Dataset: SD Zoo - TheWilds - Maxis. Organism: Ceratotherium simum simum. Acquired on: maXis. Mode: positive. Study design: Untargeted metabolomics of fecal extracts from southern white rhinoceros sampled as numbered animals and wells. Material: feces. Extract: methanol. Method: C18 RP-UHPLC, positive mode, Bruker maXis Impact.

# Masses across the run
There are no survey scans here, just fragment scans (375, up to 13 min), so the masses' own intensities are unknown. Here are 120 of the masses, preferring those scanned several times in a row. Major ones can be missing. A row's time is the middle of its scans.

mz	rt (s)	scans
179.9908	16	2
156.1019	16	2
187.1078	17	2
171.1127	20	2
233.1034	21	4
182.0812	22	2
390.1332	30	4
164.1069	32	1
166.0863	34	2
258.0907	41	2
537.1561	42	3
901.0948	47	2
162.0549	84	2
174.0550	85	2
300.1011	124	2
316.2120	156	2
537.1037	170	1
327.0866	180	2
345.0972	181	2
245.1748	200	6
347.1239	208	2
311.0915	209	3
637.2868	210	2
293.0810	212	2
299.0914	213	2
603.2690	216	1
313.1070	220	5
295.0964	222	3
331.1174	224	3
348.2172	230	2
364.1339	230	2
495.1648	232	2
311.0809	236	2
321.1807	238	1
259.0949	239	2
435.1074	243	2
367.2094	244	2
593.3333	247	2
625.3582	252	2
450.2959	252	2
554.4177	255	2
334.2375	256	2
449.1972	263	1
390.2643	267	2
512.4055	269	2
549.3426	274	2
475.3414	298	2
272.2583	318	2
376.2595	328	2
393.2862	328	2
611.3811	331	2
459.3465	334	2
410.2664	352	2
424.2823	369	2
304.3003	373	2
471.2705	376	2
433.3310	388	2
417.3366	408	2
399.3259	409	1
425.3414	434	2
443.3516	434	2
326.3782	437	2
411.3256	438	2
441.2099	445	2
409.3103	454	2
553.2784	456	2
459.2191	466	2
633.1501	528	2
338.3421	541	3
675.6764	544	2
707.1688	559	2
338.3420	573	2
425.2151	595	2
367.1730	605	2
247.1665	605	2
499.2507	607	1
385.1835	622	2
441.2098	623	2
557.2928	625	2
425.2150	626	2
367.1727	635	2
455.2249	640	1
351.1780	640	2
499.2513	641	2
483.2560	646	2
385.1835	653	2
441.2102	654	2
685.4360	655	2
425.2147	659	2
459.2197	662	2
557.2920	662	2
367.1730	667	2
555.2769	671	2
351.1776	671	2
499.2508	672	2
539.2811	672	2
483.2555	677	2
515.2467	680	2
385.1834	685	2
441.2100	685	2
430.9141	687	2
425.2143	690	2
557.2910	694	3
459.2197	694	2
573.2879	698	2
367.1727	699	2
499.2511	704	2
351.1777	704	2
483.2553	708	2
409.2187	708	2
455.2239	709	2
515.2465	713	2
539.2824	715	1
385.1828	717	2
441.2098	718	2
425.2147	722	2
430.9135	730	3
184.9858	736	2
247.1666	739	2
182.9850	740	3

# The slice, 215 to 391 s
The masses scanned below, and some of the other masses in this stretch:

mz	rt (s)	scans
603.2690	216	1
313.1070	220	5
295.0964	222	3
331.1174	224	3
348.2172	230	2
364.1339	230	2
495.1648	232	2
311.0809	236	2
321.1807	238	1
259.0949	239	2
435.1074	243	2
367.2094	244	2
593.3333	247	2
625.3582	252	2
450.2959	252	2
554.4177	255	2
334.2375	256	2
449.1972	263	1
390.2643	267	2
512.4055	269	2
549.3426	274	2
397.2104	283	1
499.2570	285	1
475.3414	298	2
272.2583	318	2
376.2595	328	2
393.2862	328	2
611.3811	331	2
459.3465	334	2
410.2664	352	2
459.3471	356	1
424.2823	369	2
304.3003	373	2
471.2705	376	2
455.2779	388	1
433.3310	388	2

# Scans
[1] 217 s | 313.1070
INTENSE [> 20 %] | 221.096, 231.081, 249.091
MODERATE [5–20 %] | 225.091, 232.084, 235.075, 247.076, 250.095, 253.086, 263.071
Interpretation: C18H17O5+; most likely C18H16O5 as [M+H]+. No structure assigned. Estimated probability 0.97.
Peaks: m/z 221.096 C16H13O+ (loss of C2H4O4) | m/z 225.091 C15H13O2+ (loss of C3H4O3) | m/z 231.081 C17H11O+ | m/z 235.075 C16H11O2+ (loss of C2H6O3) | m/z 247.076 C17H11O2+ | m/z 249.091 C17H13O2+ (loss of CH2O2 + H2O) | m/z 253.086 C16H13O3+ (loss of C2H4O2) | m/z 263.071 C17H11O3+

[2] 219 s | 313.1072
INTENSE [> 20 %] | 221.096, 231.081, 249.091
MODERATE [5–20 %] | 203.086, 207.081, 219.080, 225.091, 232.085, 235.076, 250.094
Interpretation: C18H17O5+; most likely C18H16O5 as [M+H]+. No structure assigned. Estimated probability 0.97.
Peaks: m/z 203.086 C16H11+ | m/z 207.081 C15H11O+ | m/z 219.080 C16H11O+ (loss of C2H6O4) | m/z 221.096 C16H13O+ (loss of C2H4O4) | m/z 225.091 C15H13O2+ (loss of C3H4O3) | m/z 231.081 C17H11O+ | m/z 235.076 C16H11O2+ (loss of C2H6O3) | m/z 249.091 C17H13O2+ (loss of CH2O2 + H2O)

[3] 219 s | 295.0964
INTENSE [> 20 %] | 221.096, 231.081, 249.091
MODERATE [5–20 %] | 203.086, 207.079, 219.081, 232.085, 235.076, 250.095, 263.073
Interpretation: Ion formula C18H15O4+; adduct and structure open. Estimated probability 1.00.
Peaks: m/z 203.086 C16H11+ (loss of C2H4O4) | m/z 219.081 C16H11O+ (loss of C2H4O3) | m/z 221.096 C16H13O+ (loss of C2H2O3) | m/z 231.081 C17H11O+ (loss of CH2O2 + H2O) | m/z 235.076 C16H11O2+ (loss of C2H4O2) | m/z 249.091 C17H13O2+ (loss of CH2O2)

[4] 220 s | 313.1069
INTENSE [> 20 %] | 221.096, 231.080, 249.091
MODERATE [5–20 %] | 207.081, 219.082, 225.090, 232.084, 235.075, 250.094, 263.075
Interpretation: C18H17O5+; most likely C18H16O5 as [M+H]+. No structure assigned. Estimated probability 0.97.
Peaks: m/z 207.081 C15H11O+ | m/z 221.096 C16H13O+ (loss of C2H4O4) | m/z 225.090 C15H13O2+ (loss of C3H4O3) | m/z 231.080 C17H11O+ | m/z 235.075 C16H11O2+ (loss of C2H6O3) | m/z 249.091 C17H13O2+ (loss of CH2O2 + H2O)

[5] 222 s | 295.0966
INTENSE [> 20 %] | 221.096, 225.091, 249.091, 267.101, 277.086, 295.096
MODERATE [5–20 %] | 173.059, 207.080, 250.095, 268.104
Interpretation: Ion formula C18H15O4+; adduct and structure open. Estimated probability 1.00.
Peaks: m/z 173.059 C11H9O2+ | m/z 207.080 C15H11O+ (loss of C3H4O3) | m/z 221.096 C16H13O+ (loss of C2H2O3) | m/z 225.091 C15H13O2+ (loss of C3H2O2) | m/z 249.091 C17H13O2+ (loss of CH2O2) | m/z 267.101 C17H15O3+ (loss of CO) | m/z 277.086 C18H13O3+ (loss of H2O) | m/z 295.096 precursor

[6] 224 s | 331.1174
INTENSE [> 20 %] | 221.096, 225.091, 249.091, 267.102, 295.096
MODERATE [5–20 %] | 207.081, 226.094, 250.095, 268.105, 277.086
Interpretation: C18H19O6+; most likely C18H18O6 as [M+H]+. No structure assigned. Estimated probability 1.00.
Peaks: m/z 207.081 C15H11O+ | m/z 221.096 C16H13O+ | m/z 225.091 C15H13O2+ | m/z 249.091 C17H13O2+ | m/z 267.102 C17H15O3+ (loss of CH2O2 + H2O) | m/z 277.086 C18H13O3+ (loss of 3 H2O) | m/z 295.096 C18H15O4+ (loss of 2 H2O)

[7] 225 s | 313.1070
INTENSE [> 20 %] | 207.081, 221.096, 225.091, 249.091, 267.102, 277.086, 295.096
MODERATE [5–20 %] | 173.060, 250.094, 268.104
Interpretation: Elutes with scan 6, and together they fit one molecule, C18H18O6, as [M+H]+ there and [M+H-H2O]+ here. So this ion is probably C18H17O5+.
Peaks: m/z 173.060 C11H9O2+ | m/z 207.081 C15H11O+ | m/z 221.096 C16H13O+ (loss of C2H4O4) | m/z 225.091 C15H13O2+ (loss of C3H4O3) | m/z 249.091 C17H13O2+ (loss of CH2O2 + H2O) | m/z 267.102 C17H15O3+ (loss of CH2O2) | m/z 277.086 C18H13O3+ (loss of 2 H2O) | m/z 295.096 C18H15O4+ (loss of H2O)

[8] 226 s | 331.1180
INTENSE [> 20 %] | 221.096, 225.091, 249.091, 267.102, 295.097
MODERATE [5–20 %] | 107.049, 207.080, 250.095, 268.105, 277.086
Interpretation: C18H19O6+; most likely C18H18O6 as [M+H]+. No structure assigned. Estimated probability 1.00.
Peaks: m/z 107.049 C7H7O+ | m/z 207.080 C15H11O+ | m/z 221.096 C16H13O+ | m/z 225.091 C15H13O2+ | m/z 249.091 C17H13O2+ | m/z 267.102 C17H15O3+ (loss of CH2O2 + H2O) | m/z 277.086 C18H13O3+ (loss of 3 H2O) | m/z 295.097 C18H15O4+ (loss of 2 H2O)

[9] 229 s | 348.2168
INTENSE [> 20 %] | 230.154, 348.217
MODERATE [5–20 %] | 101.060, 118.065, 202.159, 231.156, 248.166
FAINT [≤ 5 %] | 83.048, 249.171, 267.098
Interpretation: Ion formula C20H30NO4+; adduct and structure open. A better scan would help confirm this. Estimated probability 0.96.
Peaks: m/z 83.048 C5H7O+ | m/z 101.060 C5H9O2+ | m/z 118.065 C8H8N+ | m/z 202.159 C14H20N+ | m/z 230.154 C15H20NO+ | m/z 348.217 precursor

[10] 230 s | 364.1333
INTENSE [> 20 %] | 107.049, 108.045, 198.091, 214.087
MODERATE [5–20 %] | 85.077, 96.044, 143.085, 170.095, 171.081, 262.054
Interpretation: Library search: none. Candidate ion formulas, none certain: C17H22N3O4S+, score 0.13. Fragments with one fitting formula: 143.085 C11H11+, 108.045 C6H6NO+, 107.049 C7H7O+, 96.044 C5H6NO+.

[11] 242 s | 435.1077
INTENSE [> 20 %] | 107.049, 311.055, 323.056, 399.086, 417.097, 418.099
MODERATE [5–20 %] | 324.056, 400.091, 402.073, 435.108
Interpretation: C24H19O8+; most likely C24H18O8 as [M+H]+. No structure assigned. Estimated probability 0.93.
Peaks: m/z 107.049 C7H7O+ | m/z 311.055 C17H11O6+ | m/z 323.056 C18H11O6+ | m/z 399.086 C24H15O6+ (loss of 2 H2O) | m/z 402.073 C23H14O7+• | m/z 417.097 C24H17O7+ (loss of H2O) | m/z 435.108 precursor

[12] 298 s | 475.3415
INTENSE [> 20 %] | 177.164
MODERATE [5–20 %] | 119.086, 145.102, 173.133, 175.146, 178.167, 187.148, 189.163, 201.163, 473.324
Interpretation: C29H47O5+; most likely C29H46O5 as [M+H]+. No structure assigned. Estimated probability 0.92.
Peaks: m/z 119.086 C9H11+ | m/z 173.133 C13H17+ | m/z 177.164 C13H21+ | m/z 187.148 C14H19+ | m/z 189.163 C14H21+ | m/z 201.163 C15H21+

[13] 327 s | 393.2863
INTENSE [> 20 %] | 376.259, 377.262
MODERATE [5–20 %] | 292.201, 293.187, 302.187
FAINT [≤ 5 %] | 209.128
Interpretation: [M+NH4]+ of C21H33N3O3; best candidate, uncertain: CC(C)(C)C(=O)Nc1cc(NC(=O)C(C)(C)C)cc(NC(=O)C(C)(C)C)c1. Estimated probability 0.67. Class: Benzene and substituted derivatives.
Peaks: m/z 209.128 C11H17N2O2+ | m/z 292.201 C16H26N3O2+ | m/z 293.187 C16H25N2O3+ | m/z 302.187 C19H26O3+• | m/z 376.259 C21H34N3O3+ (loss of NH3)
Candidates for C21H33N3O3 [M+NH4]+, with the chance of each: CC(C)(C)C(=O)Nc1cc(NC(=O)C(C)(C)C)cc(NC(=O)C(C)(C)C)c1 (0.67) | N-[3,5-bis(2-methylbutanoylamino)phenyl]-2-methylbutanamide, CCC(C)C(=O)Nc1cc(NC(=O)C(C)CC)cc(NC(=O)C(C)CC)c1 (0.05) | none of these (0.28)

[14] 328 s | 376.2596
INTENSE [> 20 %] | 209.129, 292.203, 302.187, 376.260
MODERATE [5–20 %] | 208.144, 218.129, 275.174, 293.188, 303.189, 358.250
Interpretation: Comes out with scan 13, and together they fit one molecule, C21H33N3O3, as [M+NH4]+ there and [M+H]+ here. So this ion is probably C21H34N3O3+.
Peaks: m/z 208.144 C11H18N3O+ | m/z 209.129 C11H17N2O2+ | m/z 218.129 C12H16N3O+ | m/z 275.174 C16H23N2O2+ | m/z 292.203 C16H26N3O2+ (loss of C5H8O) | m/z 293.188 C19H23N3+• | m/z 302.187 C17H24N3O2+ (loss of C4H10O) | m/z 358.250 C21H32N3O2+ (loss of H2O) | m/z 376.260 precursor

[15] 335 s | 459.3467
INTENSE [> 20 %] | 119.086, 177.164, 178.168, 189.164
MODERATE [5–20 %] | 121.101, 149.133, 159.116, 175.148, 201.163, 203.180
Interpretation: C29H47O4+; most likely C29H46O4 as [M+H]+. No structure assigned. Estimated probability 0.92. Class: Prenol lipids.
Peaks: m/z 119.086 C9H11+ | m/z 121.101 C9H13+ | m/z 149.133 C11H17+ | m/z 159.116 C12H15+ | m/z 175.148 C13H19+ | m/z 177.164 C13H21+ | m/z 189.164 C14H21+ | m/z 201.163 C15H21+ | m/z 203.180 C15H23+

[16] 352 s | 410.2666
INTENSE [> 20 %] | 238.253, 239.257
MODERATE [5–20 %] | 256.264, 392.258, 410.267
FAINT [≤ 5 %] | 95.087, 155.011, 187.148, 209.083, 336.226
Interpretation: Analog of LPE O-16:1; mass difference -28.0313, -C2H4. Likely C19H40NO6P, observed as [M+H]+. Probably C2H4 fewer (chain two carbons shorter); the site is not known. The scaffold is a hypothesis.
Peaks: m/z 155.011 C3H8O5P+ | m/z 238.253 C16H32N+ | m/z 256.264 C16H34NO+ | m/z 392.258 C19H39NO5P+ (loss of H2O) | m/z 410.267 precursor

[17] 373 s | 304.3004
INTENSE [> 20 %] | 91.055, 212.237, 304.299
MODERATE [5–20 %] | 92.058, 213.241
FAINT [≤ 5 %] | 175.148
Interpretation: [M]+ of C21H38N: Benzododecinium, CCCCCCCCCCCC[N+](C)(C)Cc1ccccc1, or an isomer much like it. Estimated probability 0.96. Class: Benzene and substituted derivatives.
Peaks: m/z 91.055 C7H7+ | m/z 175.148 C13H19+ | m/z 212.237 C14H30N+ (loss of C7H8) | m/z 304.299 precursor

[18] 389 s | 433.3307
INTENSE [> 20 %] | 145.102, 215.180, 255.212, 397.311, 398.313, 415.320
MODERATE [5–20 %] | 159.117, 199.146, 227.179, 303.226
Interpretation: Ion formula C27H45O4+; adduct and structure open. Estimated probability 0.99.
Peaks: m/z 145.102 C11H13+ | m/z 159.117 C12H15+ | m/z 215.180 C16H23+ | m/z 227.179 C17H23+ | m/z 397.311 C27H41O2+ (loss of 2 H2O) | m/z 415.320 C27H43O3+ (loss of H2O)

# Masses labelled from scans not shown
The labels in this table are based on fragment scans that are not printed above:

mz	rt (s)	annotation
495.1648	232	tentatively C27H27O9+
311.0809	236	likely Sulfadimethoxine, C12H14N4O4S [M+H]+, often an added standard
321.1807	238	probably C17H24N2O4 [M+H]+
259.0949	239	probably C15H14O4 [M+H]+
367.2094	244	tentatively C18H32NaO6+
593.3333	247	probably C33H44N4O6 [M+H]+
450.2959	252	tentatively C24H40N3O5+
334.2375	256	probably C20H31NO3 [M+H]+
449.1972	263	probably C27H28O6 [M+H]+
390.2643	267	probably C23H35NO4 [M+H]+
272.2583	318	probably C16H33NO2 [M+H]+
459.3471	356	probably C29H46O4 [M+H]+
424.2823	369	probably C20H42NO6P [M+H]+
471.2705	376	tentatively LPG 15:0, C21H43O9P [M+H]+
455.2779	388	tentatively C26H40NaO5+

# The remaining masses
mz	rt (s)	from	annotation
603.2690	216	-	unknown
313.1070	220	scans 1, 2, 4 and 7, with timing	probably [M+H-H2O]+ of the molecule that gives 331.1174 (C18H18O6)
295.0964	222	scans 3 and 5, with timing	probably [M+H-2H2O]+ of the molecule that gives 331.1174 (C18H18O6)
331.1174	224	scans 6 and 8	probably C18H18O6 [M+H]+
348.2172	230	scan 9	probably C20H30NO4+
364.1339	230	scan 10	unknown
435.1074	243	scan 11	probably C24H18O8 [M+H]+
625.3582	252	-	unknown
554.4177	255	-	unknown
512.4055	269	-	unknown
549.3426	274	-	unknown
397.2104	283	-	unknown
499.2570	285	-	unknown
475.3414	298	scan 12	probably C29H46O5 [M+H]+
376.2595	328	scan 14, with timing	probably [M+H]+ of the molecule that gives 393.2862 (C21H33N3O3), usually a lab contaminant
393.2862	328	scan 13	tentatively CC(C)(C)C(=O)Nc1cc(NC(=O)C(C)(C)C)cc(NC(=O)C(C)(C)C)c1, C21H33N3O3 [M+NH4]+, usually a lab contaminant
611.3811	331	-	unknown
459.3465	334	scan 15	probably C29H46O4 [M+H]+
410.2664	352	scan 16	probably C19H40NO6P [M+H]+
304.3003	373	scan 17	Benzododecinium or an isomer, C21H38N [M]+, usually a lab contaminant
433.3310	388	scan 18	C27H45O4+

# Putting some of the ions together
- At 224 s, 3 masses probably come from one molecule, C18H18O6: 331.1174 [M+H]+, 313.1070 [M+H-H2O]+ and 295.0964 [M+H-2H2O]+.
- At 328 s, 2 masses probably come from one molecule, tentatively CC(C)(C)C(=O)Nc1cc(NC(=O)C(C)(C)C)cc(NC(=O)C(C)(C)C)c1 (C21H33N3O3), usually a lab contaminant: 393.2862 [M+NH4]+ and 376.2595 [M+H]+.